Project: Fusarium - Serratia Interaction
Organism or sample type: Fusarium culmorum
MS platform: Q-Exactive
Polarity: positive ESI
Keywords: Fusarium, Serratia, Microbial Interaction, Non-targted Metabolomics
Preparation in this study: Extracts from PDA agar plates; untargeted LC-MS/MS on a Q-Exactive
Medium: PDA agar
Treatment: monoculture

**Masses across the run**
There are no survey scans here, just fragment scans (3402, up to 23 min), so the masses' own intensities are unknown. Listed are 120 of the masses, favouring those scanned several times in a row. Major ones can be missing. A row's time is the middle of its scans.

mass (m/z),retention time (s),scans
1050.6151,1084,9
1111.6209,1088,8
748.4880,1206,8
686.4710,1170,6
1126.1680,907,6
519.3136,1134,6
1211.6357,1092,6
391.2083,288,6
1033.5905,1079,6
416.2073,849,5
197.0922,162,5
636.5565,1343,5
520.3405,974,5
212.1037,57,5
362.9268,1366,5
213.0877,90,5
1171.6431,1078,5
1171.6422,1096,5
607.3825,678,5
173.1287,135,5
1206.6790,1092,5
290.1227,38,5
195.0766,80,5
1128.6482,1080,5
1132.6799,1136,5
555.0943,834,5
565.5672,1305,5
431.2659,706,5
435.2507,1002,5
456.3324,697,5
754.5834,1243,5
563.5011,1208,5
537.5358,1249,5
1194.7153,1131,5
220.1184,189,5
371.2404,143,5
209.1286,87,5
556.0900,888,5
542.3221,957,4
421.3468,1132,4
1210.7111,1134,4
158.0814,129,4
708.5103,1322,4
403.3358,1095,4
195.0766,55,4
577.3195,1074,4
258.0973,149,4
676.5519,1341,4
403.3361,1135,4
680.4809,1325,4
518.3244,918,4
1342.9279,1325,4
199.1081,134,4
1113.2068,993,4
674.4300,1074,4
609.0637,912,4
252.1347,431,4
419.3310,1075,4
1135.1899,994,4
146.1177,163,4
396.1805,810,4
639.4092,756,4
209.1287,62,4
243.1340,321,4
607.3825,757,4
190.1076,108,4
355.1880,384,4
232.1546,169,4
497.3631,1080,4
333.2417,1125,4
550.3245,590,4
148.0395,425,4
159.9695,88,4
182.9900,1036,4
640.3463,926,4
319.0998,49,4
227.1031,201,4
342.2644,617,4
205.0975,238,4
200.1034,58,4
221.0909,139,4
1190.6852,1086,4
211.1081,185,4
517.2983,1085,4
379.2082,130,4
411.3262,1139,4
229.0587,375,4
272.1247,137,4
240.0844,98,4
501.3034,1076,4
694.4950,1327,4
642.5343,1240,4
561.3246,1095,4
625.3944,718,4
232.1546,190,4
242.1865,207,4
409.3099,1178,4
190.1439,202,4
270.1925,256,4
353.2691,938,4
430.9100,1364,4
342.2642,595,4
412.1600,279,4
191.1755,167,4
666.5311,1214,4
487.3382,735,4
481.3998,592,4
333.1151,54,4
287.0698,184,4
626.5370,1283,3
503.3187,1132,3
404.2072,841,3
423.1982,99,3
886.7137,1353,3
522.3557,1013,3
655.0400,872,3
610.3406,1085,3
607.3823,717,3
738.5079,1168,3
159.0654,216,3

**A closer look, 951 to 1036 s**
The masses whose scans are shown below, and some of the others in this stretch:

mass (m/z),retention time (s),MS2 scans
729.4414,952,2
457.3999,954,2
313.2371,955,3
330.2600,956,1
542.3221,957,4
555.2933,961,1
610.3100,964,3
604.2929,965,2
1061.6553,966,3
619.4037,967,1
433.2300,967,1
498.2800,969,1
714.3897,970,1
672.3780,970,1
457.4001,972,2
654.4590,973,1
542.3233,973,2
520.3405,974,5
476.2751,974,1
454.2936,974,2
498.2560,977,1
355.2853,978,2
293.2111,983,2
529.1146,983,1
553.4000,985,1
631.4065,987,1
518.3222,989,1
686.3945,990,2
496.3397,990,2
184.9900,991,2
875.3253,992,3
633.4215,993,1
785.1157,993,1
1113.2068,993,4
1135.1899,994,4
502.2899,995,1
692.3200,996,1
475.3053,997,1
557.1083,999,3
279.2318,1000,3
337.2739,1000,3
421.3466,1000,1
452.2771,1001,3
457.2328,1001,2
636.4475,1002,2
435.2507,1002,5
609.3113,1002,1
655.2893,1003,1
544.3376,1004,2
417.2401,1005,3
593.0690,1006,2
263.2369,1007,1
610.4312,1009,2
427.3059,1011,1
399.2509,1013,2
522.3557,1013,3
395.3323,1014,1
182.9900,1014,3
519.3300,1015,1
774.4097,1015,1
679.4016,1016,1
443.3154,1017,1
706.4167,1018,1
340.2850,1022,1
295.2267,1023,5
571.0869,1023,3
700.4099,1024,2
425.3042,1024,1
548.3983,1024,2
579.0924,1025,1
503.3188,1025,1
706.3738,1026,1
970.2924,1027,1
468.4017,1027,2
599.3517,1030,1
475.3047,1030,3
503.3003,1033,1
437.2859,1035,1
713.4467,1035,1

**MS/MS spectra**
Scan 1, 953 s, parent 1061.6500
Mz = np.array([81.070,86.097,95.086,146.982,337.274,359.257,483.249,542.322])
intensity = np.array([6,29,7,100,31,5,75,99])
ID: Ion formula C52H100N2NaO14P2+; adduct and structure open. Estimated probability 0.90. Likely class: Glycerophospholipids.
Fragment ions:
146.982 C2H5NaO4P+
95.086 C7H11+
86.097 C5H12N+
81.070 C6H9+

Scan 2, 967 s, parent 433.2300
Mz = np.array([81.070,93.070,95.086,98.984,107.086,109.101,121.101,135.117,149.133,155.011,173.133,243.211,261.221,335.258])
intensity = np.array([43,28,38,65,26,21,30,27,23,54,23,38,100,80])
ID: Low-mass fragments fit 173.133 C13H17+, 149.133 C11H17+, 135.117 C10H15+, 121.101 C9H13+, 109.101 C8H13+, 107.086 C8H11+, 95.086 C7H11+, 93.070 C7H9+, 81.070 C6H9+. No formula scored well. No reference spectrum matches.

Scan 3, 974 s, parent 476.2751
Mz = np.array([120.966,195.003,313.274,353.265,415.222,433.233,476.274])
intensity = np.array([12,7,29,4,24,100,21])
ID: [M+Na]+ of LPE 16:0, C21H44NO7P; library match, given at the level the spectrum supports. (lysophosphatidylethanolamine).
Fragment ions:
476.274 C21H44NNaO7P+ precursor
433.233 C19H39NaO7P+ loss of C2H5N
415.222 C19H37NaO6P+ loss of C2H7NO
353.265 C19H38NaO4+
313.274 C19H37O3+
195.003 C3H9NaO6P+

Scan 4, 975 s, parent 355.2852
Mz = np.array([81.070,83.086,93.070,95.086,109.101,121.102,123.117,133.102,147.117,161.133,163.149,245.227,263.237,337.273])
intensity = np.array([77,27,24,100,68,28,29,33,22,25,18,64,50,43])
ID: Ion C21H39O4+, likely [M+H]+ of C21H38O4; structure open. Estimated probability 0.94.
Fragment ions:
337.273 C21H37O3+ loss of H2O
263.237 C18H31O+ loss of C3H8O3
245.227 C18H29+
163.149 C12H19+
161.133 C12H17+
147.117 C11H15+
133.102 C10H13+
123.117 C9H15+
121.102 C9H13+
109.101 C8H13+
95.086 C7H11+
93.070 C7H9+
83.086 C6H11+
81.070 C6H9+

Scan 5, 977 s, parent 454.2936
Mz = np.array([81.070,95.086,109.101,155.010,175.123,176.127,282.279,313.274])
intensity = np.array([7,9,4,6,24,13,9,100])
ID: Appears at about the same time as scan 3, and the two masses fit one molecule, C21H44NO7P, as [M+Na]+ there and [M+H]+ here. lysophosphatidylethanolamine; LPE 16:0; C21H44NO7P; [M+H]+.
Fragment ions:
313.274 C19H37O3+
282.279 C18H36NO+
155.010 C3H8O5P+
109.101 C8H13+
95.086 C7H11+
81.070 C6H9+

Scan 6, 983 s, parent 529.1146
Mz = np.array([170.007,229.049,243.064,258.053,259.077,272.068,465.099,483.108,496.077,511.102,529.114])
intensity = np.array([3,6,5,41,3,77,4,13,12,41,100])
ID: Ion C29H21O10+, likely [M+H]+ of C29H20O10; structure open. Estimated probability 0.97. Likely class: Naphthopyrans.
Possible structures for C29H20O10 [M+H]+ (probability):
Ustilaginoidin P, Cc1cc(O)c2c(O)c3c(O)cc(=O)c(-c4c(=O)cc(O)c5c(O)c6c(O)c(C)c(C)oc6cc45)c3cc2o1 (12%)
something else (88%)
Fragment ions:
529.114 C29H21O10+ precursor
511.102 C29H19O9+ loss of H2O
496.077 C28H16O9+•
483.108 C28H19O8+ loss of CH2O2
465.099 C28H17O7+ loss of CH2O2 + H2O
272.068 C15H12O5+•
259.077 C18H11O2+
258.053 C14H10O5+•
243.064 C14H11O4+
229.049 C13H9O4+

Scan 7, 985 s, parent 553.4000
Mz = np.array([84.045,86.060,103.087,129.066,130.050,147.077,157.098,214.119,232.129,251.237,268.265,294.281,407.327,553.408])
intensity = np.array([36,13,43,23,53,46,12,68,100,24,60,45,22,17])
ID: Ion formula C29H53N4O6+; adduct and structure open. Estimated probability 0.98.
Fragment ions:
407.327 C24H43N2O3+
294.281 C19H36NO+
268.265 C17H34NO+
251.237 C17H31O+
232.129 C9H18N3O4+
214.119 C9H16N3O3+
157.098 C7H13N2O2+
147.077 C5H11N2O3+
130.050 C5H8NO3+
129.066 C5H9N2O2+
103.087 C4H11N2O+
86.060 C4H8NO+
84.045 C4H6NO+

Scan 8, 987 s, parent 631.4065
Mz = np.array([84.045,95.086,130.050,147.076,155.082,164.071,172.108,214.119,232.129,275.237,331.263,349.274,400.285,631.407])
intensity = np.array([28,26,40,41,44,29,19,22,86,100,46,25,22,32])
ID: Ion C34H55N4O7+, likely [M+H]+ of C34H54N4O7; structure open. Estimated probability 0.95.
Possible structures for C34H54N4O7 [M+H]+ (probability):
C=C1NC(=O)C(C)C(CCC(C)C(=O)C=CC(C)=CCCC(C)CCCC)OC(=O)C(CCC(N)=O)NC(=O)C(C)CNC1=O (in silico) (13%)
something else (87%)
Fragment ions:
631.407 C34H55N4O7+ precursor
400.285 C25H38NO3+
349.274 C22H37O3+
331.263 C22H35O2+
275.237 C19H31O+
232.129 C9H18N3O4+
214.119 C9H16N3O3+
172.108 C7H14N3O2+
164.071 C9H10NO2+
155.082 C7H11N2O2+
147.076 C5H11N2O3+
130.050 C5H8NO3+
95.086 C7H11+
84.045 C4H6NO+

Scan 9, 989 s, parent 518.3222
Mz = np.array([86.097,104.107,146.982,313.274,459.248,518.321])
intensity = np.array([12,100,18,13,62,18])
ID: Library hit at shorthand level: LPC 16:0 | C24H50NO7P | [M+Na]+. Class: lysophosphatidylcholine.
Fragment ions:
518.321 C24H50NNaO7P+ precursor
459.248 C21H41NaO7P+ loss of C3H9N
313.274 C19H37O3+
146.982 C2H5NaO4P+
104.107 C5H14NO+
86.097 C5H12N+

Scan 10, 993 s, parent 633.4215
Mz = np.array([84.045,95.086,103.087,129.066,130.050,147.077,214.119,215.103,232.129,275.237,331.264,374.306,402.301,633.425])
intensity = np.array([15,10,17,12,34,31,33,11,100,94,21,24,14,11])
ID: Ion C34H57N4O7+, likely [M+H]+ of C34H56N4O7; structure open. Estimated probability 0.98. Likely class: Peptidomimetics.
Fragment ions:
633.425 C34H57N4O7+ precursor
402.301 C25H40NO3+
374.306 C24H40NO2+
331.264 C22H35O2+
275.237 C19H31O+
232.129 C9H18N3O4+
215.103 C9H15N2O4+
214.119 C9H16N3O3+
147.077 C5H11N2O3+
130.050 C5H8NO3+
129.066 C5H9N2O2+
103.087 C4H11N2O+
95.086 C7H11+
84.045 C4H6NO+

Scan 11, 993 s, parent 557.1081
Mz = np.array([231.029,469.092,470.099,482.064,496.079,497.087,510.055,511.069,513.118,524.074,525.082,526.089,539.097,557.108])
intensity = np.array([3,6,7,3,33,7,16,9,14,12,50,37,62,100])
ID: Ion formula C30H21O11+; adduct and structure open. Estimated probability 0.91.
Fragment ions:
557.108 C30H21O11+ precursor
539.097 C30H19O10+ loss of H2O
526.089 C29H18O10+•
525.082 C29H17O10+ loss of CH4O
524.074 C29H16O10+•
513.118 C29H21O9+ loss of CO2
511.069 C28H15O10+ loss of C2H6O
497.087 C28H17O9+ loss of C2H4O2
496.079 C28H16O9+•
470.099 C27H18O8+•
469.092 C27H17O8+ loss of C3H4O3
231.029 C12H7O5+

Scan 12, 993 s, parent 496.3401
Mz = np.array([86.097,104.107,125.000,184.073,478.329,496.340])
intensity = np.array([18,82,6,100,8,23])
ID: Appears at about the same time as scan 9, and the two masses fit one molecule, C24H50NO7P, as [M+Na]+ there and [M+H]+ here. LPC 16:0, C24H50NO7P, [M+H]+; lysophosphatidylcholine by its class-specific fragments.
Fragment ions:
496.340 C24H51NO7P+ precursor
478.329 C24H49NO6P+ loss of H2O
184.073 C5H15NO4P+
125.000 C2H6O4P+
104.107 C5H14NO+
86.097 C5H12N+

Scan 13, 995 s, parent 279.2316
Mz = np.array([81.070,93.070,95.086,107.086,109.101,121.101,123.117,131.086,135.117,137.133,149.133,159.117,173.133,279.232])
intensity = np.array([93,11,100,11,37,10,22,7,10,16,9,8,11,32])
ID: FA 18:3, C18H30O2, [M+H]+ (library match). The chain is known only by its carbons and double bonds. Compound class: fatty acid.
Fragment ions:
279.232 C18H31O2+ precursor
149.133 C11H17+
137.133 C10H17+
135.117 C10H15+
131.086 C10H11+
123.117 C9H15+
121.101 C9H13+
109.101 C8H13+
107.086 C8H11+
95.086 C7H11+
93.070 C7H9+
81.070 C6H9+

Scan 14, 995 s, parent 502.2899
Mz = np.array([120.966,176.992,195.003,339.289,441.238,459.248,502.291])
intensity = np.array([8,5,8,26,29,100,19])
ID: LPE 18:1, C23H46NO7P, [M+Na]+ (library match). Compound class: lysophosphatidylethanolamine.
Fragment ions:
502.291 C23H46NNaO7P+ precursor
459.248 C21H41NaO7P+ loss of C2H5N
441.238 C21H39NaO6P+ loss of C2H7NO
339.289 C21H39O3+
195.003 C3H9NaO6P+
176.992 C3H7NaO5P+

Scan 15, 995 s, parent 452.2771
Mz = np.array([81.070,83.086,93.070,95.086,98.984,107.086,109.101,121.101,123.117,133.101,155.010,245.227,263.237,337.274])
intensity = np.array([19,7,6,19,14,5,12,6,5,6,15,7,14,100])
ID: Ion formula C21H43NO7P+; adduct and structure open. Estimated probability 0.99. Likely class: Glycerophospholipids.
Fragment ions:
263.237 C18H31O+
245.227 C18H29+
155.010 C3H8O5P+
133.101 C10H13+
123.117 C9H15+
121.101 C9H13+
109.101 C8H13+
107.086 C8H11+
98.984 H4O4P+
95.086 C7H11+
93.070 C7H9+
83.086 C6H11+
81.070 C6H9+

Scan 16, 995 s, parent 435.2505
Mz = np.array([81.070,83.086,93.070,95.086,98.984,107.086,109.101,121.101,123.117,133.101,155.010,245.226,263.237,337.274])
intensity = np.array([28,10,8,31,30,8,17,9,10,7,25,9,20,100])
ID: Ion C21H40O7P+, likely [M+H]+ of C21H39O7P; structure open. Estimated probability 0.93. Likely class: Glycerophospholipids.
Fragment ions:
337.274 C21H37O3+ loss of H3PO4
263.237 C18H31O+
245.226 C18H29+
155.010 C3H8O5P+
133.101 C10H13+
123.117 C9H15+
121.101 C9H13+
109.101 C8H13+
107.086 C8H11+
98.984 H4O4P+
95.086 C7H11+
93.070 C7H9+
83.086 C6H11+
81.070 C6H9+

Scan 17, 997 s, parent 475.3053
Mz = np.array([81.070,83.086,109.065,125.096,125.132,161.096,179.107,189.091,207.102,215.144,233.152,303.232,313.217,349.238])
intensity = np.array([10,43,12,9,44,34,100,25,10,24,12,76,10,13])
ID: Ion formula C28H43O6+; adduct and structure open. Estimated probability 0.94. Likely class: Prenol lipids.
Fragment ions:
349.238 C21H33O4+
313.217 C21H29O2+
303.232 C20H31O2+
215.144 C15H19O+
207.102 C12H15O3+
189.091 C12H13O2+
179.107 C11H15O2+
161.096 C11H13O+
125.132 C9H17+
125.096 C8H13O+
109.065 C7H9O+
83.086 C6H11+
81.070 C6H9+

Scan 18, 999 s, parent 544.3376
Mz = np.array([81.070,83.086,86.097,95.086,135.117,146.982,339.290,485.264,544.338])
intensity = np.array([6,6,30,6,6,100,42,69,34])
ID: Ion C26H52NNaO7P+, likely [M+Na]+ of C26H52NO7P; structure open. Estimated probability 0.97. Likely class: Glycerophospholipids.
Fragment ions:
544.338 C26H52NNaO7P+ precursor
485.264 C23H43NaO7P+ loss of C3H9N
339.290 C21H39O3+
146.982 C2H5NaO4P+
135.117 C10H15+
95.086 C7H11+
86.097 C5H12N+
83.086 C6H11+
81.070 C6H9+

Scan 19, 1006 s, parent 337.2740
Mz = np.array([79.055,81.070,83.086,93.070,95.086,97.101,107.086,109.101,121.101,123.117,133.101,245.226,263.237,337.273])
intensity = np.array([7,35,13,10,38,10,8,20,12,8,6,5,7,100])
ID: Ion formula C21H37O3+; adduct and structure open. Estimated probability 1.00.
Fragment ions:
337.273 C21H37O3+ precursor
263.237 C18H31O+ loss of C3H6O2
245.226 C18H29+ loss of C3H8O3
133.101 C10H13+
123.117 C9H15+
121.101 C9H13+
109.101 C8H13+
107.086 C8H11+
97.101 C7H13+
95.086 C7H11+
93.070 C7H9+
83.086 C6H11+
81.070 C6H9+
79.055 C6H7+

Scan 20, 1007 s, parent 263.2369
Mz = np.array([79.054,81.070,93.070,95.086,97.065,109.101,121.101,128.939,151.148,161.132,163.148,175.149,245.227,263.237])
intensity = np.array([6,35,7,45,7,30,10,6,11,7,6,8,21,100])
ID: Ion formula C18H31O+; adduct and structure open. Estimated probability 1.00. Likely class: Fatty Acyls.
Fragment ions:
263.237 C18H31O+ precursor
245.227 C18H29+ loss of H2O
175.149 C13H19+ loss of C5H12O
163.148 C12H19+
161.132 C12H17+
151.148 C11H19+
121.101 C9H13+
109.101 C8H13+
97.065 C6H9O+
95.086 C7H11+
93.070 C7H9+
81.070 C6H9+
79.054 C6H7+

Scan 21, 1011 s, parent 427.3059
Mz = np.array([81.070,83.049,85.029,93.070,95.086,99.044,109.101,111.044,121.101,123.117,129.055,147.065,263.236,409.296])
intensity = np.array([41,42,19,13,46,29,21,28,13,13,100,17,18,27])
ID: Ion C24H43O6+, likely [M+H]+ of C24H42O6; structure open. Estimated probability 0.86. Likely class: Fatty Acyls.
Possible structures for C24H42O6 [M+H]+ (probability):
CCCCCC=CCC=CCCCCCCCC(=O)OCC(O)C1OCC(O)C1O (20%)
CCCCCC=CCC=CCCCCCCCC(=O)OC(CO)C1OCC(O)C1O (4%)
CCCCCCC(O)CC=CCCCCCCCC(=O)OC1COC2C(O)COC12 (4%)
something else (72%)
Fragment ions:
409.296 C24H41O5+ loss of H2O
263.236 C18H31O+
147.065 C6H11O4+
129.055 C6H9O3+
123.117 C9H15+
121.101 C9H13+
111.044 C6H7O2+
109.101 C8H13+
99.044 C5H7O2+
95.086 C7H11+
93.070 C7H9+
85.029 C4H5O2+
83.049 C5H7O+
81.070 C6H9+

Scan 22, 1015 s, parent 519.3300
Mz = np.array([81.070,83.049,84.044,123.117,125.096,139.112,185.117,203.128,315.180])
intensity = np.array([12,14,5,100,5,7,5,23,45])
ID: Best ion formula, uncertain: C25H47N2O9+. Estimated probability 0.51.
Fragment ions:
315.180 C16H27O6+
203.128 C10H19O4+
185.117 C10H17O3+
139.112 C9H15O+
125.096 C8H13O+
123.117 C9H15+
84.044 C4H6NO+
83.049 C5H7O+
81.070 C6H9+

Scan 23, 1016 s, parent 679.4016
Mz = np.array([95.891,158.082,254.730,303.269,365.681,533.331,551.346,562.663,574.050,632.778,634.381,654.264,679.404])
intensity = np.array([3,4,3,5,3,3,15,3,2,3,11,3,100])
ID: Precursor loses CH3NO to 634.381. Low-mass fragments fit 158.082 C7H12NO3+. No formula scored well. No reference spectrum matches.

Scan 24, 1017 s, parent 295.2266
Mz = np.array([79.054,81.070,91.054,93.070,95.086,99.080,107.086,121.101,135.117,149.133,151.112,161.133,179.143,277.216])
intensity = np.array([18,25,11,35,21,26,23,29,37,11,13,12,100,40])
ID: C18H30O3, seen as [M+H]+: FA 18:3;O. Class: fatty acid.
Fragment ions:
277.216 C18H29O2+ loss of H2O
179.143 C12H19O+
161.133 C12H17+
151.112 C10H15O+
149.133 C11H17+
135.117 C10H15+
121.101 C9H13+
107.086 C8H11+
99.080 C6H11O+
95.086 C7H11+
93.070 C7H9+
91.054 C7H7+
81.070 C6H9+
79.054 C6H7+

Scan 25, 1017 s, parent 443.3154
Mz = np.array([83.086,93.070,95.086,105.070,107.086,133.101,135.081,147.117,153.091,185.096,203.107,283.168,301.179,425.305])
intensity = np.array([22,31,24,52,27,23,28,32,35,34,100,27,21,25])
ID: Formula only (level 4): ion C28H43O4+; adduct uncertain.
Fragment ions:
425.305 C28H41O3+ loss of H2O
301.179 C19H25O3+
283.168 C19H23O2+
203.107 C13H15O2+
185.096 C13H13O+
153.091 C9H13O2+
147.117 C11H15+
135.081 C9H11O+
133.101 C10H13+
107.086 C8H11+
105.070 C8H9+
95.086 C7H11+
93.070 C7H9+
83.086 C6H11+

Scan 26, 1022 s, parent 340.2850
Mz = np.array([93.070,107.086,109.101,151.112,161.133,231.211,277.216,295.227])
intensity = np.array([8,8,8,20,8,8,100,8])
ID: Ion C20H38NO3+, likely [M+NH4]+ of C20H34O3; structure open. Estimated probability 0.92.
Fragment ions:
295.227 C18H31O3+ loss of C2H7N
277.216 C18H29O2+
231.211 C17H27+
161.133 C12H17+
151.112 C10H15O+
109.101 C8H13+
107.086 C8H11+
93.070 C7H9+

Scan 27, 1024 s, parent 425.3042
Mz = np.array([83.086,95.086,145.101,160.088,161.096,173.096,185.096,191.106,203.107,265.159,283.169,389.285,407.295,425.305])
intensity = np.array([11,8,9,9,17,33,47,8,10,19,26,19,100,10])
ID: The ion is best explained as C28H41O3+.
Fragment ions:
425.305 C28H41O3+ precursor
407.295 C28H39O2+ loss of H2O
389.285 C28H37O+ loss of 2 H2O
283.169 C19H23O2+
265.159 C19H21O+
203.107 C13H15O2+
191.106 C12H15O2+
185.096 C13H13O+
173.096 C12H13O+
161.096 C11H13O+
145.101 C11H13+
95.086 C7H11+
83.086 C6H11+

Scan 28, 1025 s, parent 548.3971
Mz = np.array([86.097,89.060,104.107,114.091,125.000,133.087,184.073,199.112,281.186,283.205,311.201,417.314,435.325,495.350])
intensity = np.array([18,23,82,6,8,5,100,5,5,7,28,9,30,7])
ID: Low-mass fragments fit 133.087 C6H13O3+, 104.107 C5H14NO+, 89.060 C4H9O2+, 86.097 C5H12N+. Commonly read as 104.107 (choline), 89.060 (polyethylene glycol unit), though other structures fit. No formula scored well. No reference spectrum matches.

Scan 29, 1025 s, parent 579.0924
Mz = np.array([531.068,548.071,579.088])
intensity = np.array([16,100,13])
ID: Best ion formula, uncertain: C30H20NaO11+. This ion alone may not settle the call. Estimated probability 0.86.
Fragment ions:
579.088 C30H20NaO11+ precursor
548.071 C29H17NaO10+•
531.068 C29H16NaO9+ loss of CH4O2

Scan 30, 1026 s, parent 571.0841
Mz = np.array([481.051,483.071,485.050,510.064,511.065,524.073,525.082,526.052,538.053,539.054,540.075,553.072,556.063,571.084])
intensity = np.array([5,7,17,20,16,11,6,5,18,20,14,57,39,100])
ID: Ion C30H19O12+, likely [M+H]+ of C30H18O12; structure open. Estimated probability 0.85.
Possible structures for C30H18O12 [M+H]+ (probability):
3,4,3',4'-Bisdehydroxanthomegnin, COC1=C(C2=C(OC)C(=O)c3cc4cc(C)oc(=O)c4c(O)c3C2=O)C(=O)c2c(cc3cc(C)oc(=O)c3c2O)C1=O (8%)
1,1'-bislunatin, COc1cc(O)c2c(c1)C(=O)c1c(c(O)cc(O)c1-c1c(O)cc(O)c3c1C(=O)c1cc(OC)cc(O)c1C3=O)C2=O (7%)
something else (85%)
Fragment ions:
571.084 C30H19O12+ precursor
556.063 C29H16O12+•
525.082 C29H17O10+ loss of CH2O2
524.073 C29H16O10+•
511.065 C28H15O10+ loss of C2H4O2
483.071 C27H15O9+ loss of C3H4O3

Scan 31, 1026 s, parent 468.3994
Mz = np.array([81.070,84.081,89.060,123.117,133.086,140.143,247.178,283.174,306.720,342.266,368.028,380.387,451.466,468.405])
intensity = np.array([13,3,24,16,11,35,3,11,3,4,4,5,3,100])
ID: Low-mass fragments fit 140.143 C9H18N+, 123.117 C9H15+, 89.060 C4H9O2+, 84.081 C5H10N+, 81.070 C6H9+. Commonly read as 89.060 (polyethylene glycol unit), though other structures fit. No formula scored well. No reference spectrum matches.

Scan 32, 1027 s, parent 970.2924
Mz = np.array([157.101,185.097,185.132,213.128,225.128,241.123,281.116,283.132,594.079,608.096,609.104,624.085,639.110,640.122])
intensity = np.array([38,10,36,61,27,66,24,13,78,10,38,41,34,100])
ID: Low-mass fragments fit 157.101 C12H13+. No formula scored well. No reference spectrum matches.

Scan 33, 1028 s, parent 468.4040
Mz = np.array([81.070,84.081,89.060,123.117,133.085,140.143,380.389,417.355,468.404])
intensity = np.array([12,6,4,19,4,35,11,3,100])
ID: Low-mass fragments fit 140.143 C9H18N+, 123.117 C9H15+, 89.060 C4H9O2+, 84.081 C5H10N+, 81.070 C6H9+. Commonly read as 84.081 (lysine or pipecolate immonium), though other structures fit. No formula scored well. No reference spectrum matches.

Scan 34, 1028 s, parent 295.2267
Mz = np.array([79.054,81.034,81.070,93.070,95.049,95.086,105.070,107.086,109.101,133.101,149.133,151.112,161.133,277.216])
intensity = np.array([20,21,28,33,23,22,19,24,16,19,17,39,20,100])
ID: Ion C18H31O3+, likely [M+H]+ of C18H30O3; structure open. Estimated probability 0.97. Likely class: Fatty Acyls.
Fragment ions:
277.216 C18H29O2+ loss of H2O
161.133 C12H17+
151.112 C10H15O+
149.133 C11H17+
133.101 C10H13+
109.101 C8H13+
107.086 C8H11+
105.070 C8H9+
95.086 C7H11+
95.049 C6H7O+
93.070 C7H9+
81.070 C6H9+
81.034 C5H5O+
79.054 C6H7+

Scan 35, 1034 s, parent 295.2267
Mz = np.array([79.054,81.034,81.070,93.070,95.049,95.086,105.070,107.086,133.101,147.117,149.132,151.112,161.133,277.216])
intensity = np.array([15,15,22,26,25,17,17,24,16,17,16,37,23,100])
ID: Ion C18H31O3+, likely [M+H]+ of C18H30O3; structure open. Estimated probability 0.97. Likely class: Fatty Acyls.
Fragment ions:
277.216 C18H29O2+ loss of H2O
161.133 C12H17+
151.112 C10H15O+
149.132 C11H17+
147.117 C11H15+
133.101 C10H13+
107.086 C8H11+
105.070 C8H9+
95.086 C7H11+
95.049 C6H7O+
93.070 C7H9+
81.070 C6H9+
81.034 C5H5O+
79.054 C6H7+

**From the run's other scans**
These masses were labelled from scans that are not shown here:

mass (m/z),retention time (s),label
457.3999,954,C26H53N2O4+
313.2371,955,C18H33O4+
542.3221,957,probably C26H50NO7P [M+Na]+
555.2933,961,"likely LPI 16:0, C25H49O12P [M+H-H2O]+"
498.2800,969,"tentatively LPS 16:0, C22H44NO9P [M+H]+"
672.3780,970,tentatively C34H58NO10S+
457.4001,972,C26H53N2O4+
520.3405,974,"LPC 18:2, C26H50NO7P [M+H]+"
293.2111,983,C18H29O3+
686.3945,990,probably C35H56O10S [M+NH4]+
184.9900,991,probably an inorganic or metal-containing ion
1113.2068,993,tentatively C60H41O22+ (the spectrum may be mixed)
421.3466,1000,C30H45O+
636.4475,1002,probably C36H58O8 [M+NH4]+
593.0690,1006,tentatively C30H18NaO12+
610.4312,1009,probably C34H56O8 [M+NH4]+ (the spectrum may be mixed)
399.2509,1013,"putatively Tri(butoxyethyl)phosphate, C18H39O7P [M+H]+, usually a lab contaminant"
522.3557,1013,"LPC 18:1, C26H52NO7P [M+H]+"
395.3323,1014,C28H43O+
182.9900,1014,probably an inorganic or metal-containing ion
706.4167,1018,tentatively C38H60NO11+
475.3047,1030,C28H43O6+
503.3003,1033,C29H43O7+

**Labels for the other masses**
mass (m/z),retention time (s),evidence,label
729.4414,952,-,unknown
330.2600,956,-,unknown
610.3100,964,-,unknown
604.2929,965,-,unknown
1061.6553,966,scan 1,C52H100N2NaO14P2+
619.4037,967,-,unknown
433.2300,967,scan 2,unknown
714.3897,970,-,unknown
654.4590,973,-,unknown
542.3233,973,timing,probably [M+Na]+ of the molecule that gives 520.3405 (LPC 18:2)
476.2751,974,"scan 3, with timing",probably [M+Na]+ of the molecule that gives 454.2936 (LPE 16:0)
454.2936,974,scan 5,"LPE 16:0, C21H44NO7P [M+H]+"
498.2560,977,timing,probably [M+2Na-H]+ of the molecule that gives 454.2936 (LPE 16:0)
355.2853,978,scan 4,probably C21H38O4 [M+H]+
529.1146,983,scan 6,probably C29H20O10 [M+H]+
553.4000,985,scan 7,C29H53N4O6+
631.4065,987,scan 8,probably C34H54N4O7 [M+H]+
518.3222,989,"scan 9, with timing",probably [M+Na]+ of the molecule that gives 496.3397 (LPC 16:0)
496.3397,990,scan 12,"LPC 16:0, C24H50NO7P [M+H]+"
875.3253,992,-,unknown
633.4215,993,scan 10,probably C34H56N4O7 [M+H]+
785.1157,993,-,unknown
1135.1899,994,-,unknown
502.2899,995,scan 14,"putatively LPE 18:1, C23H46NO7P [M+Na]+"
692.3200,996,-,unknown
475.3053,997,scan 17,C28H43O6+
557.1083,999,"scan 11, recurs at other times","C30H21O11+ (perhaps background, or a peak's tail)"
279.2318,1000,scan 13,"putatively FA 18:3, C18H30O2 [M+H]+"
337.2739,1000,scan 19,C21H37O3+
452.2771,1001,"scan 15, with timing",probably [M+NH4]+ of the molecule that gives 435.2507 (C21H39O7P)
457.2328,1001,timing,probably [M+Na]+ of the molecule that gives 435.2507 (C21H39O7P)
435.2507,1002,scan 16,probably C21H39O7P [M+H]+
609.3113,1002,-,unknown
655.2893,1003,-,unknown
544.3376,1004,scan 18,probably C26H52NO7P [M+Na]+
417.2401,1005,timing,probably [M+H-H2O]+ of the molecule that gives 435.2507 (C21H39O7P)
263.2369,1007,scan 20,C18H31O+
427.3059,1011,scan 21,probably C24H42O6 [M+H]+
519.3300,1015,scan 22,tentatively C25H47N2O9+
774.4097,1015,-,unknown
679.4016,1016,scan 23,unknown
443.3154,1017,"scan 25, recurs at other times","C28H43O4+ (perhaps background, or a peak's tail)"
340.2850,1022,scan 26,probably C20H34O3 [M+NH4]+
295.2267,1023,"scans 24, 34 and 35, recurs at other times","putatively FA 18:3;O, C18H30O3 [M+H]+ (perhaps background, or a peak's tail)"
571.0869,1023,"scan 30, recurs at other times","probably C30H18O12 [M+H]+ (perhaps background, or a peak's tail)"
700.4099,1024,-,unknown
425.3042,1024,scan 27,C28H41O3+
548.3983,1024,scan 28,unknown
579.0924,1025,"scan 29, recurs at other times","tentatively C30H20NaO11+ (perhaps background, or a peak's tail)"
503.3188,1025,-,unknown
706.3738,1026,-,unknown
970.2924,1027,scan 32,unknown
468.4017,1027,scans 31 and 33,unknown
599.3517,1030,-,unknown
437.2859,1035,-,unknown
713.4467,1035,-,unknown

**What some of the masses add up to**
- At 974 s, 2 masses probably come from one molecule, LPC 18:2 (C26H50NO7P): 520.3405 [M+H]+ and 542.3233 [M+Na]+.
- At 974 s, 3 masses probably come from one molecule, LPE 16:0 (C21H44NO7P): 454.2936 [M+H]+, 476.2751 [M+Na]+ and 498.2560 [M+2Na-H]+.
- At 990 s, 2 masses probably come from one molecule, LPC 16:0 (C24H50NO7P): 496.3397 [M+H]+ and 518.3222 [M+Na]+.
- At 1002 s, 4 masses probably come from one molecule, C21H39O7P: 435.2507 [M+H]+, 457.2328 [M+Na]+, 452.2771 [M+NH4]+ and 417.2401 [M+H-H2O]+.